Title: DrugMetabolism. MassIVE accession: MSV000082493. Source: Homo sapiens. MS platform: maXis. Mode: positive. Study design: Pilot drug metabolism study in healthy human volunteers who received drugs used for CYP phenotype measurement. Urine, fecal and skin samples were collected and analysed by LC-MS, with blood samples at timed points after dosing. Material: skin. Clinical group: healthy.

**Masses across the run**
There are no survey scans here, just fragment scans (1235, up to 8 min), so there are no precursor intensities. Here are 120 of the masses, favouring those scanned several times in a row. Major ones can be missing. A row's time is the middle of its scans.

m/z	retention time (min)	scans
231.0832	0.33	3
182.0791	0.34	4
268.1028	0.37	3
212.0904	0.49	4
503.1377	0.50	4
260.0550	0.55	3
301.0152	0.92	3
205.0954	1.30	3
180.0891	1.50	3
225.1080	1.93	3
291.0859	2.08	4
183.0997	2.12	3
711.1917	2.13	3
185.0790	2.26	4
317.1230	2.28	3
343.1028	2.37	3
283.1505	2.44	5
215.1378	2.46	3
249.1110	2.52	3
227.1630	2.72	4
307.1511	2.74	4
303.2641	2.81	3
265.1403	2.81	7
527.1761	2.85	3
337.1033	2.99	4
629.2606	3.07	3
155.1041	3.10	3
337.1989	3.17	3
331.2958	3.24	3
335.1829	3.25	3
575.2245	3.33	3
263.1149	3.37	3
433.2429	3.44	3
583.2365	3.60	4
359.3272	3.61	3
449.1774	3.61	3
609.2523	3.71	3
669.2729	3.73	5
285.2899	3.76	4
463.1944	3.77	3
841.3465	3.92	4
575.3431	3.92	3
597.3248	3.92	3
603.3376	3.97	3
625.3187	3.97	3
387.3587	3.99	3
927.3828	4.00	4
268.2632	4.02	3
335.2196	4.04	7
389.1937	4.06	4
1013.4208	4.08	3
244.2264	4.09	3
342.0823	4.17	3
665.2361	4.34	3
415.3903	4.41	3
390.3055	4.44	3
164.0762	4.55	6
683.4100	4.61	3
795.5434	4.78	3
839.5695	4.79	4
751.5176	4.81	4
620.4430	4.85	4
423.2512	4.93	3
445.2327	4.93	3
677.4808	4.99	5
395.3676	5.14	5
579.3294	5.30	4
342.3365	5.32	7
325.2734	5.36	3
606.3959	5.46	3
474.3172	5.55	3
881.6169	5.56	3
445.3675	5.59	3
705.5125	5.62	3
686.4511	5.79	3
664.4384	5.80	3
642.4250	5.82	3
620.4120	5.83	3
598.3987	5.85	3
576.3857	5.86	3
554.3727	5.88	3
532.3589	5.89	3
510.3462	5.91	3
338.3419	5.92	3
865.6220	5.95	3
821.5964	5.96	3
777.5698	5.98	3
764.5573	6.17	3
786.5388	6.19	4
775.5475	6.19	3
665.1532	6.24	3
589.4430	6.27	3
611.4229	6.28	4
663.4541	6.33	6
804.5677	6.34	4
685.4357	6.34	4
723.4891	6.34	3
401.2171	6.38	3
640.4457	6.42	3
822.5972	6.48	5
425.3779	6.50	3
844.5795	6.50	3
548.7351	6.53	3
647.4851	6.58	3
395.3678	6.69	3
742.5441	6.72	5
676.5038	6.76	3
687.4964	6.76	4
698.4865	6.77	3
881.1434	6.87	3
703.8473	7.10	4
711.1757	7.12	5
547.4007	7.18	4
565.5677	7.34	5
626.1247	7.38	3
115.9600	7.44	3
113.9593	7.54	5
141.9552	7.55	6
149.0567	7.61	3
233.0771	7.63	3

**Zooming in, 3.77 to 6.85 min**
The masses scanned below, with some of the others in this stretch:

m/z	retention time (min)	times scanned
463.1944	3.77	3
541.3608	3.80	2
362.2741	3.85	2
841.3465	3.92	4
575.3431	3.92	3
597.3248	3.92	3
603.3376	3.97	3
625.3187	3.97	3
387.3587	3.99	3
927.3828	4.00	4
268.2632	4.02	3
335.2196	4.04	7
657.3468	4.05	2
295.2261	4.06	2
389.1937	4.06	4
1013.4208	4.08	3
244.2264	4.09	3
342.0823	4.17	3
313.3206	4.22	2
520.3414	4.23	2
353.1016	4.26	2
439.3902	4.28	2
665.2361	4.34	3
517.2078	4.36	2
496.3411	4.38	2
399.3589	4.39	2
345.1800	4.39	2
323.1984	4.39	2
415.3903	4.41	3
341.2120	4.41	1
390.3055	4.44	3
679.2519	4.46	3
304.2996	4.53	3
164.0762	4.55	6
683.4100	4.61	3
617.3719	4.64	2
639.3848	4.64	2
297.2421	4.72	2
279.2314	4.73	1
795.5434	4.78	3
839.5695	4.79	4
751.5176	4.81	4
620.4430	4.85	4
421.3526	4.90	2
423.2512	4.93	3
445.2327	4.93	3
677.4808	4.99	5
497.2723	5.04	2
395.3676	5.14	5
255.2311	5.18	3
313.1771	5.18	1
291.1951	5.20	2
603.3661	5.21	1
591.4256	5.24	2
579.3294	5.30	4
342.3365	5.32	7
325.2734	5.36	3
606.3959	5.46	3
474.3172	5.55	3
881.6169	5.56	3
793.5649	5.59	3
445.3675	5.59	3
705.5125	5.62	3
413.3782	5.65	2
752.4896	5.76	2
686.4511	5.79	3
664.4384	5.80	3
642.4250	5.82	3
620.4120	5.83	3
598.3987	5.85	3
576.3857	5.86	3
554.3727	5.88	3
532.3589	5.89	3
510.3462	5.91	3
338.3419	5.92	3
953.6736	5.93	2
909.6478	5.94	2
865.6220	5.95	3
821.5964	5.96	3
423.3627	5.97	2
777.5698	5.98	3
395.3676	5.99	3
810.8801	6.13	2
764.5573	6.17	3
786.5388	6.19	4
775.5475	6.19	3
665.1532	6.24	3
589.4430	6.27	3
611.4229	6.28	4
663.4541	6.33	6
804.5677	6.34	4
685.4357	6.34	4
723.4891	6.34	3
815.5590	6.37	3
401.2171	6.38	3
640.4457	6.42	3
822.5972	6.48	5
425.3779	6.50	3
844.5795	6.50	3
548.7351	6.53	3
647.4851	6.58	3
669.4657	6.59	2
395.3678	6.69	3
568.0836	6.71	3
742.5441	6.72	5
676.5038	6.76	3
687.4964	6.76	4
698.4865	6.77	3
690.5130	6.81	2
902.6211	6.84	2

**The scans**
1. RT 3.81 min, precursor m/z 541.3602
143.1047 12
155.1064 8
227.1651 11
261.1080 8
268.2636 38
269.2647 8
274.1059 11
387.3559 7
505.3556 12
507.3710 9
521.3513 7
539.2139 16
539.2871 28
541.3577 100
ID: Mass differences fit HF to 521.3513, H2S to 507.3710.

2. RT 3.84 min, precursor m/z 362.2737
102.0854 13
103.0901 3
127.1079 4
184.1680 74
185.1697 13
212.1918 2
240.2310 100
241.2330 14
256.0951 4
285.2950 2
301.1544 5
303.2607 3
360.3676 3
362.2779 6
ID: Candidate ion formulas, none certain: C19H40NO3S+ 0.11.

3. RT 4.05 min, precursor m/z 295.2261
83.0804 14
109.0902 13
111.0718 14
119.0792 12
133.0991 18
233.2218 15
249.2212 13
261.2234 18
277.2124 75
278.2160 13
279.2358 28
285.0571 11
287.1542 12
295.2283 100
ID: The ion is C18H31O3+.

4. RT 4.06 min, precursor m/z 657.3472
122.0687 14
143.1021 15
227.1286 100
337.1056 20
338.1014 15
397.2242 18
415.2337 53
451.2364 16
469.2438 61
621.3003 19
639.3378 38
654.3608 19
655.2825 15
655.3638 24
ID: Candidate ion formulas, none certain: C34H49N4O9+ 0.15; C32H54N2O10P+ 0.13. Mass differences fit H2O to 639.3378.

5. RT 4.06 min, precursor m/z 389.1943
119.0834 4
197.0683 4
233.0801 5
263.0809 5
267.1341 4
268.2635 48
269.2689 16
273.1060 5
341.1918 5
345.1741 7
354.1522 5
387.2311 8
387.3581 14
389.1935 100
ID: Best ion formula, uncertain: C20H30NaO6+. This scan alone may not settle the call.

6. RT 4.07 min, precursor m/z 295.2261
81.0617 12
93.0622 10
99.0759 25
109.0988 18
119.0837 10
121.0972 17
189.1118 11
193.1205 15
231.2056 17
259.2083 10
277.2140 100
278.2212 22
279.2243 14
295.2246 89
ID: The ion is C18H31O3+.
Fragment ions:
  119.0837: C9H11+
  193.1205: C12H17O2+
  277.2140: C18H29O2+ (loss of H2O)
  295.2246: C18H31O3+ precursor

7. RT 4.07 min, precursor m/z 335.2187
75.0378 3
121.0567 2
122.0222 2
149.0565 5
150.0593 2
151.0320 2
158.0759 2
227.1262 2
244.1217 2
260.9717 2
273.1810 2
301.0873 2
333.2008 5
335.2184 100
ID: Best ion formula, uncertain: C18H32NaO4+. This scan alone may not settle the call.

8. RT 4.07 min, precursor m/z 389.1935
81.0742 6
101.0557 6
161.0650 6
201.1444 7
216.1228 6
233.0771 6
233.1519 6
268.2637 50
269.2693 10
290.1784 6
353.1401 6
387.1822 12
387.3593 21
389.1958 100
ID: Best ion formula, uncertain: C20H30NaO6+. This scan alone may not settle the call.

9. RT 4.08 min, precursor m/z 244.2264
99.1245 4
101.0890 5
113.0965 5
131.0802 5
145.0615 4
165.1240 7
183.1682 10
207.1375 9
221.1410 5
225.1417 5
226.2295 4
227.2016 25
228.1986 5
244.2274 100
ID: Best ion formula, uncertain: C14H30NO2+.

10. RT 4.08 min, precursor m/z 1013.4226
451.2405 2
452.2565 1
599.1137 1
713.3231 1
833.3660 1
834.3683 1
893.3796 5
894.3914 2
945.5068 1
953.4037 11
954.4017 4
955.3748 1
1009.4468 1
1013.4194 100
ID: Best ion formula, uncertain: C46H70NaO23+. This scan alone may not settle the call.
Fragment ions:
  599.1137: C23H28NaO17+
  1013.4194: C46H70NaO23+ precursor

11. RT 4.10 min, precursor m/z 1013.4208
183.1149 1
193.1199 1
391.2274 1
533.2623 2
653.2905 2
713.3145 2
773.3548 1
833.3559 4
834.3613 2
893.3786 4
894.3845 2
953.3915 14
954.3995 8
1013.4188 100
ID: Best ion formula, uncertain: C46H70NaO23+.
Fragment ions:
  953.3915: C44H66NaO21+ (loss of C2H4O2)
  1013.4188: C46H70NaO23+ precursor

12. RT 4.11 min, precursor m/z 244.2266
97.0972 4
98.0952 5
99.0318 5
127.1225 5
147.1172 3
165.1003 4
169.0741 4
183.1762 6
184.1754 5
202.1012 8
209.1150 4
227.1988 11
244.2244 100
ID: Best ion formula, uncertain: C14H30NO2+.

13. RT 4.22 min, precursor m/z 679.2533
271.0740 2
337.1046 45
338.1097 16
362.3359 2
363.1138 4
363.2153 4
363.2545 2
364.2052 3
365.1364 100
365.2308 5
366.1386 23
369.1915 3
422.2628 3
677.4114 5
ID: Candidate ion formulas, none certain: C40H39O10+ 0.32.

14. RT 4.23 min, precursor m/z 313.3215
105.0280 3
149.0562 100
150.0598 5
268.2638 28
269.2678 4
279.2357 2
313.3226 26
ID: Best ion formula, uncertain: C19H41N2O+. Some main peaks are unassigned, so the spectrum may be mixed.

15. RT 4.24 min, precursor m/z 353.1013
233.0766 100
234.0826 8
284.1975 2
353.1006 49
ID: Ion C18H18NaO6+, likely [M+Na]+ of C18H18O6; structure open. This scan alone may not settle the call.
Fragment ions:
  233.0766: C11H14NaO4+
  353.1006: C18H18NaO6+ precursor
Ranked candidates for C18H18O6 [M+Na]+:
  O=C(OCCOCCOC(=O)c1ccccc1O)c1ccccc1 (in silico), p=0.18
  none of these, p=0.82

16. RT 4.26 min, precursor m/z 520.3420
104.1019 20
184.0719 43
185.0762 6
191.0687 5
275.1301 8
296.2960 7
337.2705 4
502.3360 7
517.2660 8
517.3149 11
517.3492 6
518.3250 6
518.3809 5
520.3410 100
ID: A weak lead: LPC 18:2, C26H50NO7P, [M+H]+.

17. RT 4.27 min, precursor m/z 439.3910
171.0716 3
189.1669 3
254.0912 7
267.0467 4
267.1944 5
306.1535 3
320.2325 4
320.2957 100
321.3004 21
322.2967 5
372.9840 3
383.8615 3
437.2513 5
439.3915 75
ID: Candidate ion formulas, none certain: C26H51N2O3+ 0.13.

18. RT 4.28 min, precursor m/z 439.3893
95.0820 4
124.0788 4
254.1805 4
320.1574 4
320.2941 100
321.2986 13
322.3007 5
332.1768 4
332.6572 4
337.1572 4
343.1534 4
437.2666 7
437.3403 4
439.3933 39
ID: Candidate ion formulas, none certain: C26H51N2O3+ 0.09.

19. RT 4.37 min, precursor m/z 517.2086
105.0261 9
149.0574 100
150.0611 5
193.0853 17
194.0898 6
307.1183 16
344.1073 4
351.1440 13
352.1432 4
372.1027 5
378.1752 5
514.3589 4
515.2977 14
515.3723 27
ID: Best ion formula, uncertain: C27H33O10+.
Fragment ions:
  149.0574: C9H9O2+
  193.0853: C11H13O3+
  307.1183: C16H19O6+
  351.1440: C18H23O7+
Ranked candidates for C27H32O10 [M+H]+:
  O=C(CCCC(=O)OCCOCCOC(=O)c1ccccc1)OCCOCCOC(=O)c1ccccc1 (in silico), p=0.17
  none of these, p=0.83

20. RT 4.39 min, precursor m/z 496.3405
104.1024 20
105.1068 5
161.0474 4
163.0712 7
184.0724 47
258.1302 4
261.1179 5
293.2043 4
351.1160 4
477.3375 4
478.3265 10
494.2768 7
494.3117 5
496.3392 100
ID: The ion is C24H51NO7P+. Class: Glycerophospholipids.
Fragment ions:
  184.0724: C5H15NO4P+
  478.3265: C24H49NO6P+ (loss of H2O)
  496.3392: C24H51NO7P+ precursor

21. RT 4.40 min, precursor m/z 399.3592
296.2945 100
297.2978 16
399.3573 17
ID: Likely pendecamaine, CCCCCCCCCCCCCCCC(=O)NCCC[N+](C)(C)CC(=O)[O-] or a close isomer (C23H46N2O3, [M+H]+). Class: Carboxylic acids and derivatives.
Fragment ions:
  296.2945: C19H38NO+
  399.3573: C23H47N2O3+ precursor

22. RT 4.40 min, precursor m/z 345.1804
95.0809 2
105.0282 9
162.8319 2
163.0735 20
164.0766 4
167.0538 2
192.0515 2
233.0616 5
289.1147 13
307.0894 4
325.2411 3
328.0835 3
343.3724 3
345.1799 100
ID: Best ion formula, uncertain: C19H25N2O4+.
Fragment ions:
  105.0282: C2H5N2O3+
  163.0735: C10H11O2+
  289.1147: C15H17N2O4+ (loss of C4H8)
  345.1799: C19H25N2O4+ precursor

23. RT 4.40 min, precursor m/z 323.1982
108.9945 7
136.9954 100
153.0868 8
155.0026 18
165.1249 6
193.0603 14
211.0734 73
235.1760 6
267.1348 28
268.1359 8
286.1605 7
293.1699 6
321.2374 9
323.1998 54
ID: Best ion formula, uncertain: C15H32O5P+. This scan alone may not settle the call.

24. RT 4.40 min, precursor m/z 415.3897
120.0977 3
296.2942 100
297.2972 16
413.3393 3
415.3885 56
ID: Likely CCCCCCCCCCCCCCCC(=O)NCCC[N+](C)(C)CC(O)CO or a close isomer (C24H51N2O3, [M]+). Class: Fatty Acyls.
Fragment ions:
  296.2942: C19H38NO+
  415.3885: C24H51N2O3+ precursor

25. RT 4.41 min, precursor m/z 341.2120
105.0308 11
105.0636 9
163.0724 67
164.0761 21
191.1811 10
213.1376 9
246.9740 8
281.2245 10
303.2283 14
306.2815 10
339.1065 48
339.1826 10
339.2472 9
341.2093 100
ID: Best ion formula, uncertain: C20H30NaO3+. Another ion of the same compound would help confirm this.

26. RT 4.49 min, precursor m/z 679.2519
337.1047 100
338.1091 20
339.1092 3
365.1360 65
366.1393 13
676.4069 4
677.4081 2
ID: Best ion formula, uncertain: C38H40NaO10+. Another ion of the same compound would help confirm this.

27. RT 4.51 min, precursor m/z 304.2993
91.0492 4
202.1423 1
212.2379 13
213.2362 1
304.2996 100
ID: Benzododecinium, CCCCCCCCCCCC[N+](C)(C)Cc1ccccc1 or a close isomer (C21H38N, [M]+). Class: Benzene and substituted derivatives.
Fragment ions:
  212.2379: C14H30N+ (loss of C7H8)
  304.2996: C21H38N+ precursor

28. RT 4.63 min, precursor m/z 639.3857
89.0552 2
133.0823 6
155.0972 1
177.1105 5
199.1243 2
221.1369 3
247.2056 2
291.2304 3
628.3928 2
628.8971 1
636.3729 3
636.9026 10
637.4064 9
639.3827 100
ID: Not annotated.

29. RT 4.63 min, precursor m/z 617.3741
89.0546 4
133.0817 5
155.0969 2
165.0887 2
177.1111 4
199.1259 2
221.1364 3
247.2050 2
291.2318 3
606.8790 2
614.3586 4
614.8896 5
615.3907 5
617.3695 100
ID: Best ion formula, uncertain: C28H57O14+. This scan alone may not settle the call.

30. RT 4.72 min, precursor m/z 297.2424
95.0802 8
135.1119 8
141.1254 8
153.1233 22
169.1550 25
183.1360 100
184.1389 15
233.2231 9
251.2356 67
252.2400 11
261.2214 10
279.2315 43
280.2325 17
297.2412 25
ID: Ion C18H33O3+, likely [M+H]+ of C18H32O3; structure open.
Fragment ions:
  141.1254: C9H17O+
  183.1360: C11H19O2+
  233.2231: C17H29+ (loss of CH2O2 + H2O)
  251.2356: C17H31O+ (loss of CH2O2)
  261.2214: C18H29O+ (loss of 2 H2O)
  279.2315: C18H31O2+ (loss of H2O)
  297.2412: C18H33O3+ precursor

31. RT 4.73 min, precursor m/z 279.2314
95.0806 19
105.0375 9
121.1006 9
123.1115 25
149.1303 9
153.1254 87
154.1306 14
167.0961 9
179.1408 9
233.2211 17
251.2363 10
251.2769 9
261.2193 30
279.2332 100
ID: Appears at about the same time as scan 30, and together they fit one molecule, C18H32O3, as [M+H]+ there and [M+H-H2O]+ here. The ion is then C18H31O2+.
Fragment ions:
  121.1006: C9H13+
  149.1303: C11H17+
  153.1254: C10H17O+
  179.1408: C12H19O+
  251.2363: C17H31O+ (loss of CO)
  261.2193: C18H29O+ (loss of H2O)
  279.2332: C18H31O2+ precursor

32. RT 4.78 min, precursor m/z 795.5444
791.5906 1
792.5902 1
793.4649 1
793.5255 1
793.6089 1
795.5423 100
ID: Best ion formula, uncertain: C39H80NaO14+. Another ion of the same compound would help confirm this.

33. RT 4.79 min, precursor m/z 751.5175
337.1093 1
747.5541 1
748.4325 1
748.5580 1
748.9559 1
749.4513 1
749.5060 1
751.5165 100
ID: The ion is C37H76NaO13+. Another ion of the same compound would help confirm this.

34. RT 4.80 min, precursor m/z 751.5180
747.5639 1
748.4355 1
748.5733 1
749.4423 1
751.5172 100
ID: The ion is C37H76NaO13+. Another ion of the same compound would help confirm this.

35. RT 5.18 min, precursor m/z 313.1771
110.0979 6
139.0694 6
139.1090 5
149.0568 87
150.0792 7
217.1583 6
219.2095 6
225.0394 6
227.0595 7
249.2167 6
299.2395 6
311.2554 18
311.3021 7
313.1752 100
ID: C18H26O3, seen as [M+Na]+; assigned to Octinoxate, CCCCC(CC)COC(=O)C=Cc1ccc(OC)cc1. Class: Cinnamic acids and derivatives. Another ion of the same compound would help confirm this.
Fragment ions:
  139.1090: C7H16NaO+
  149.0568: C7H10NaO2+
  217.1583: C15H21O+ (loss of C3H5NaO2)
  313.1752: C18H26NaO3+ precursor

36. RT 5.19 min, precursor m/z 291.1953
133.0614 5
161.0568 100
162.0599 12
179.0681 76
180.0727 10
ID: Appears at about the same time as scan 35, and the two masses fit one molecule, C18H26O3, as [M+Na]+ there and [M+H]+ here. C18H26O3, seen as [M+H]+. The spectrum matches Octinoxate, CCCCC(CC)COC(=O)C=Cc1ccc(OC)cc1 (MSI level 2). Compound class: Phenylpropanoids and polyketides > Cinnamic acids and derivatives.
Fragment ions:
  179.0681: C10H11O3+ from *OC(=O)C=Cc1ccc(OC)cc1

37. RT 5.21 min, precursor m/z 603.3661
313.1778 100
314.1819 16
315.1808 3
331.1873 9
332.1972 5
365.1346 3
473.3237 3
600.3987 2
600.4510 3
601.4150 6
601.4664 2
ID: Comes out with scan 35, and the two masses fit one molecule, C18H26O3, as [M+Na]+ there and [2M+Na]+ here. The ion is then C36H52NaO6+.

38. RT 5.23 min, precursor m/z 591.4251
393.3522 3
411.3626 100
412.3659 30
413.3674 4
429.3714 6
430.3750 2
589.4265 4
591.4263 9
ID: Ion C35H59O7+, likely [M+H]+ of C35H58O7; structure open.
Fragment ions:
  411.3626: C29H47O+
  429.3714: C29H49O2+
  591.4263: C35H59O7+ precursor
Ranked candidates for C35H58O7 [M+H]+:
  CCC(CCC(C)C1CCC2C3C(=O)C=C4CC(OC5OC(CO)C(O)C(O)C5O)CCC4(C)C3CCC12C)C(C)C, p=0.47
  none of these, p=0.53

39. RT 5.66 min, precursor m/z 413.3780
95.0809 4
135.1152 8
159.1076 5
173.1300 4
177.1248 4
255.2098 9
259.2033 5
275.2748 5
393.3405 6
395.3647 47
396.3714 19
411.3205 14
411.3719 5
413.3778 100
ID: The ion is C29H49O+.
Fragment ions:
  135.1152: C10H15+
  173.1300: C13H17+
  177.1248: C12H17O+
  255.2098: C19H27+
  259.2033: C18H27O+
  275.2748: C20H35+
  395.3647: C29H47+ (loss of H2O)

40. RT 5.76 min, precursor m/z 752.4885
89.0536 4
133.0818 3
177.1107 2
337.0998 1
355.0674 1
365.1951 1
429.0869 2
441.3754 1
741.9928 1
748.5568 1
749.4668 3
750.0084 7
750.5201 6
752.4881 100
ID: Unassigned.

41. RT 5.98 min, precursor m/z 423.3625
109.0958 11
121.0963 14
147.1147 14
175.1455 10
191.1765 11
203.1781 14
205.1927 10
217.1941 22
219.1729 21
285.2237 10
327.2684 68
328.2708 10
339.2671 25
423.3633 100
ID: Best ion formula, uncertain: C30H47O+.
Fragment ions:
  147.1147: C11H15+
  175.1455: C13H19+
  191.1765: C14H23+
  203.1781: C15H23+
  205.1927: C15H25+
  217.1941: C16H25+
  219.1729: C15H23O+
  327.2684: C23H35O+ (loss of C7H12)
  339.2671: C24H35O+ (loss of C6H12)
  423.3633: C30H47O+ precursor

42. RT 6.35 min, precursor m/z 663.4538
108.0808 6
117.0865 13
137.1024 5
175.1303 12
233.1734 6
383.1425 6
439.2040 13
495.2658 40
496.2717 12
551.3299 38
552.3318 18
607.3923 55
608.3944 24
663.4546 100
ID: C42H63O4P, seen as [M+H]+. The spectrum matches Tris(2,4-di-tert-butylphenyl)phosphate, CC(C)(C)c1ccc(OP(=O)(Oc2ccc(C(C)(C)C)cc2C(C)(C)C)Oc2ccc(C(C)(C)C)cc2C(C)(C)C)c(C(C)(C)C)c1 (MSI level 2). No standard was run, so an isomer is possible. (Organic acids and derivatives / Organic phosphoric acids and derivatives).
Fragment ions:
  383.1425: C22H24O4P+
  439.2040: C26H32O4P+
  495.2658: C30H40O4P+
  551.3299: C34H48O4P+
  607.3923: C38H56O4P+ (loss of C4H8)
  663.4546: C42H64O4P+ precursor

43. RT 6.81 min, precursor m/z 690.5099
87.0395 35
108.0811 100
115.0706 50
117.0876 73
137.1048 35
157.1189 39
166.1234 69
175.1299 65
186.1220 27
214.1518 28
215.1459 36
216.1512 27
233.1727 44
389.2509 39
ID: Low-mass fragments fit 166.1234 C10H16NO+, 108.0811 C7H10N+.

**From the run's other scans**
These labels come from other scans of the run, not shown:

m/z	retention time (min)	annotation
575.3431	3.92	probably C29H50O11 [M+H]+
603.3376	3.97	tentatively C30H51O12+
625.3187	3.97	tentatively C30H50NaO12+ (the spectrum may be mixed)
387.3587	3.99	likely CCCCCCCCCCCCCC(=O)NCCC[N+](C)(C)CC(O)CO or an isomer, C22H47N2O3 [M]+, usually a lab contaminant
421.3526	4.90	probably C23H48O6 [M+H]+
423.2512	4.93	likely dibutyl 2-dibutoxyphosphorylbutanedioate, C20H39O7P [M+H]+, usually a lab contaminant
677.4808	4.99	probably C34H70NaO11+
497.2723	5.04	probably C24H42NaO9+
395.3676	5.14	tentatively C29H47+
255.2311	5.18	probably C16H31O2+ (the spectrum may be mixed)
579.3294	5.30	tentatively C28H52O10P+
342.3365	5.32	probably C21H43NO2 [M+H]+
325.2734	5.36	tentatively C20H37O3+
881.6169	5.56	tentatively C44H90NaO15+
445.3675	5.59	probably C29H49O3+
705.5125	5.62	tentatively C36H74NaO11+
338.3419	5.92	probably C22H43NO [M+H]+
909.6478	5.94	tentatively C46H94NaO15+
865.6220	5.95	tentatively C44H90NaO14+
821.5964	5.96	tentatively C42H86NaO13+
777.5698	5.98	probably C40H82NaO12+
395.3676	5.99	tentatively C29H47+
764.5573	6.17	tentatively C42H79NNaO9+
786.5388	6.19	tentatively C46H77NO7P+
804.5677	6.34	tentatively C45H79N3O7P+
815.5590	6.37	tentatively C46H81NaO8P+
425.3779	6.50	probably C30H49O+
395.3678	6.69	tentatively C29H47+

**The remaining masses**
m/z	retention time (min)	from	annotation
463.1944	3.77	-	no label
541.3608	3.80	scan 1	no label
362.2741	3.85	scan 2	no label
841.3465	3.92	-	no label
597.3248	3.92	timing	probably [M+Na]+ of the molecule that gives 575.3431 (C29H50O11)
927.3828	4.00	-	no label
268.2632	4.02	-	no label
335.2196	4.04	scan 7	tentatively C18H32NaO4+
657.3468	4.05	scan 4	no label
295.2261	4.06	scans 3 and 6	probably C18H31O3+
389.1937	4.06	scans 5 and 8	tentatively C20H30NaO6+
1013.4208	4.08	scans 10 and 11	tentatively C46H70NaO23+
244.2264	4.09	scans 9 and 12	tentatively C14H30NO2+
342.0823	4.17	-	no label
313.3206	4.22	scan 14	tentatively C19H41N2O+ (the spectrum may be mixed)
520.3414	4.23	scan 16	tentatively LPC 18:2, C26H50NO7P [M+H]+
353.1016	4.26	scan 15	probably C18H18O6 [M+Na]+
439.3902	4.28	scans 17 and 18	no label
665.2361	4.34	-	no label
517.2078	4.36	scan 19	tentatively C27H33O10+
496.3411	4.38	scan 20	C24H51NO7P+
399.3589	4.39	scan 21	likely pendecamaine or an isomer, C23H46N2O3 [M+H]+, usually a lab contaminant
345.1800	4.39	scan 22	tentatively C19H25N2O4+
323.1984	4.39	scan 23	tentatively C15H32O5P+
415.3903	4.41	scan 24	likely CCCCCCCCCCCCCCCC(=O)NCCC[N+](C)(C)CC(O)CO or an isomer, C24H51N2O3 [M]+, usually a lab contaminant
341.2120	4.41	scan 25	tentatively C20H30NaO3+
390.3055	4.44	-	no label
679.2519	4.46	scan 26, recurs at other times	tentatively C38H40NaO10+ (perhaps background, or a peak's tail)
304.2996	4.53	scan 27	Benzododecinium or an isomer, C21H38N [M]+, usually a lab contaminant
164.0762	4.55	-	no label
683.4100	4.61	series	probably an ethoxylated polymer, one of a series 44.026 Da apart in neutral mass
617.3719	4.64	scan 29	tentatively C28H57O14+, in a PEG-type series, so probably a contaminant
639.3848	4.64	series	probably an ethoxylated polymer, one of a series 44.026 Da apart in neutral mass
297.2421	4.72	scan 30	probably C18H32O3 [M+H]+
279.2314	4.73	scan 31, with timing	probably [M+H-H2O]+ of the molecule that gives 297.2421 (C18H32O3)
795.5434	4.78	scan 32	tentatively C39H80NaO14+
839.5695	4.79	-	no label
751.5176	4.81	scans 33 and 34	probably C37H76NaO13+
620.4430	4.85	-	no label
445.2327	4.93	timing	probably [M+Na]+ of the molecule that gives 423.2512 (likely dibutyl 2-dibutoxyphosphorylbutanedioate), usually a lab contaminant
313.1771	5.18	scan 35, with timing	probably [M+Na]+ of the molecule that gives 291.1951 (putatively Octinoxate), usually a lab contaminant
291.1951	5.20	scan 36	putatively Octinoxate, C18H26O3 [M+H]+, usually a lab contaminant
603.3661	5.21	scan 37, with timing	probably [2M+Na]+ of the molecule that gives 291.1951 (putatively Octinoxate), usually a lab contaminant
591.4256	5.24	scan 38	probably C35H58O7 [M+H]+
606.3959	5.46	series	probably an ethoxylated polymer, one of a series 44.026 Da apart in neutral mass
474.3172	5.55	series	probably an ethoxylated polymer, one of a series 44.026 Da apart in neutral mass
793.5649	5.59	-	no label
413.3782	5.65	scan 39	C29H49O+
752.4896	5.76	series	probably an ethoxylated polymer, one of a series 44.026 Da apart in neutral mass
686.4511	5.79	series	probably an ethoxylated polymer, one of a series 44.026 Da apart in neutral mass
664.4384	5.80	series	probably an ethoxylated polymer, one of a series 44.026 Da apart in neutral mass
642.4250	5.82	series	probably an ethoxylated polymer, one of a series 44.026 Da apart in neutral mass
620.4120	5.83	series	probably an ethoxylated polymer, one of a series 44.026 Da apart in neutral mass
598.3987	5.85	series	probably an ethoxylated polymer, one of a series 44.026 Da apart in neutral mass
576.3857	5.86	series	probably an ethoxylated polymer, one of a series 44.026 Da apart in neutral mass
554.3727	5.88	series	probably an ethoxylated polymer, one of a series 44.026 Da apart in neutral mass
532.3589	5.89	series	probably an ethoxylated polymer, one of a series 44.026 Da apart in neutral mass
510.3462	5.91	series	probably an ethoxylated polymer, one of a series 44.026 Da apart in neutral mass
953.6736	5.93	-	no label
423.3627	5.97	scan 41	tentatively C30H47O+
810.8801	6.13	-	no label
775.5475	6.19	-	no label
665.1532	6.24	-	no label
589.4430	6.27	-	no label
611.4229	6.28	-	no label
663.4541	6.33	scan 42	putatively Tris(2,4-di-tert-butylphenyl)phosphate, C42H63O4P [M+H]+, usually a lab contaminant
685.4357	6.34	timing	probably [M+Na]+ of the molecule that gives 663.4541 (putatively Tris(2,4-di-tert-butylphenyl)phosphate), usually a lab contaminant
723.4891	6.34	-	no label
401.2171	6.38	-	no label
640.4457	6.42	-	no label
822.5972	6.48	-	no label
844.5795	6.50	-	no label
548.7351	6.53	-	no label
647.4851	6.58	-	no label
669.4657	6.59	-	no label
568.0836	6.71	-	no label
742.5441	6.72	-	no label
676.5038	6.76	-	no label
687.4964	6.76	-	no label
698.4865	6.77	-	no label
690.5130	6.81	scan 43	no label
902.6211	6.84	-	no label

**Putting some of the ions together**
- At 3.92 min, 2 masses probably come from one molecule, C29H50O11: 575.3431 [M+H]+ and 597.3248 [M+Na]+.
- At 4.72 min, 2 masses probably come from one molecule, C18H32O3: 297.2421 [M+H]+ and 279.2314 [M+H-H2O]+.
- At 4.93 min, 2 masses probably come from one molecule, likely dibutyl 2-dibutoxyphosphorylbutanedioate (C20H39O7P), usually a lab contaminant: 423.2512 [M+H]+ and 445.2327 [M+Na]+.
- At 5.20 min, 3 masses probably come from one molecule, putatively Octinoxate (C18H26O3), usually a lab contaminant: 291.1951 [M+H]+, 313.1771 [M+Na]+ and 603.3661 [2M+Na]+.
- At 6.33 min, 2 masses probably come from one molecule, putatively Tris(2,4-di-tert-butylphenyl)phosphate (C42H63O4P), usually a lab contaminant: 663.4541 [M+H]+ and 685.4357 [M+Na]+.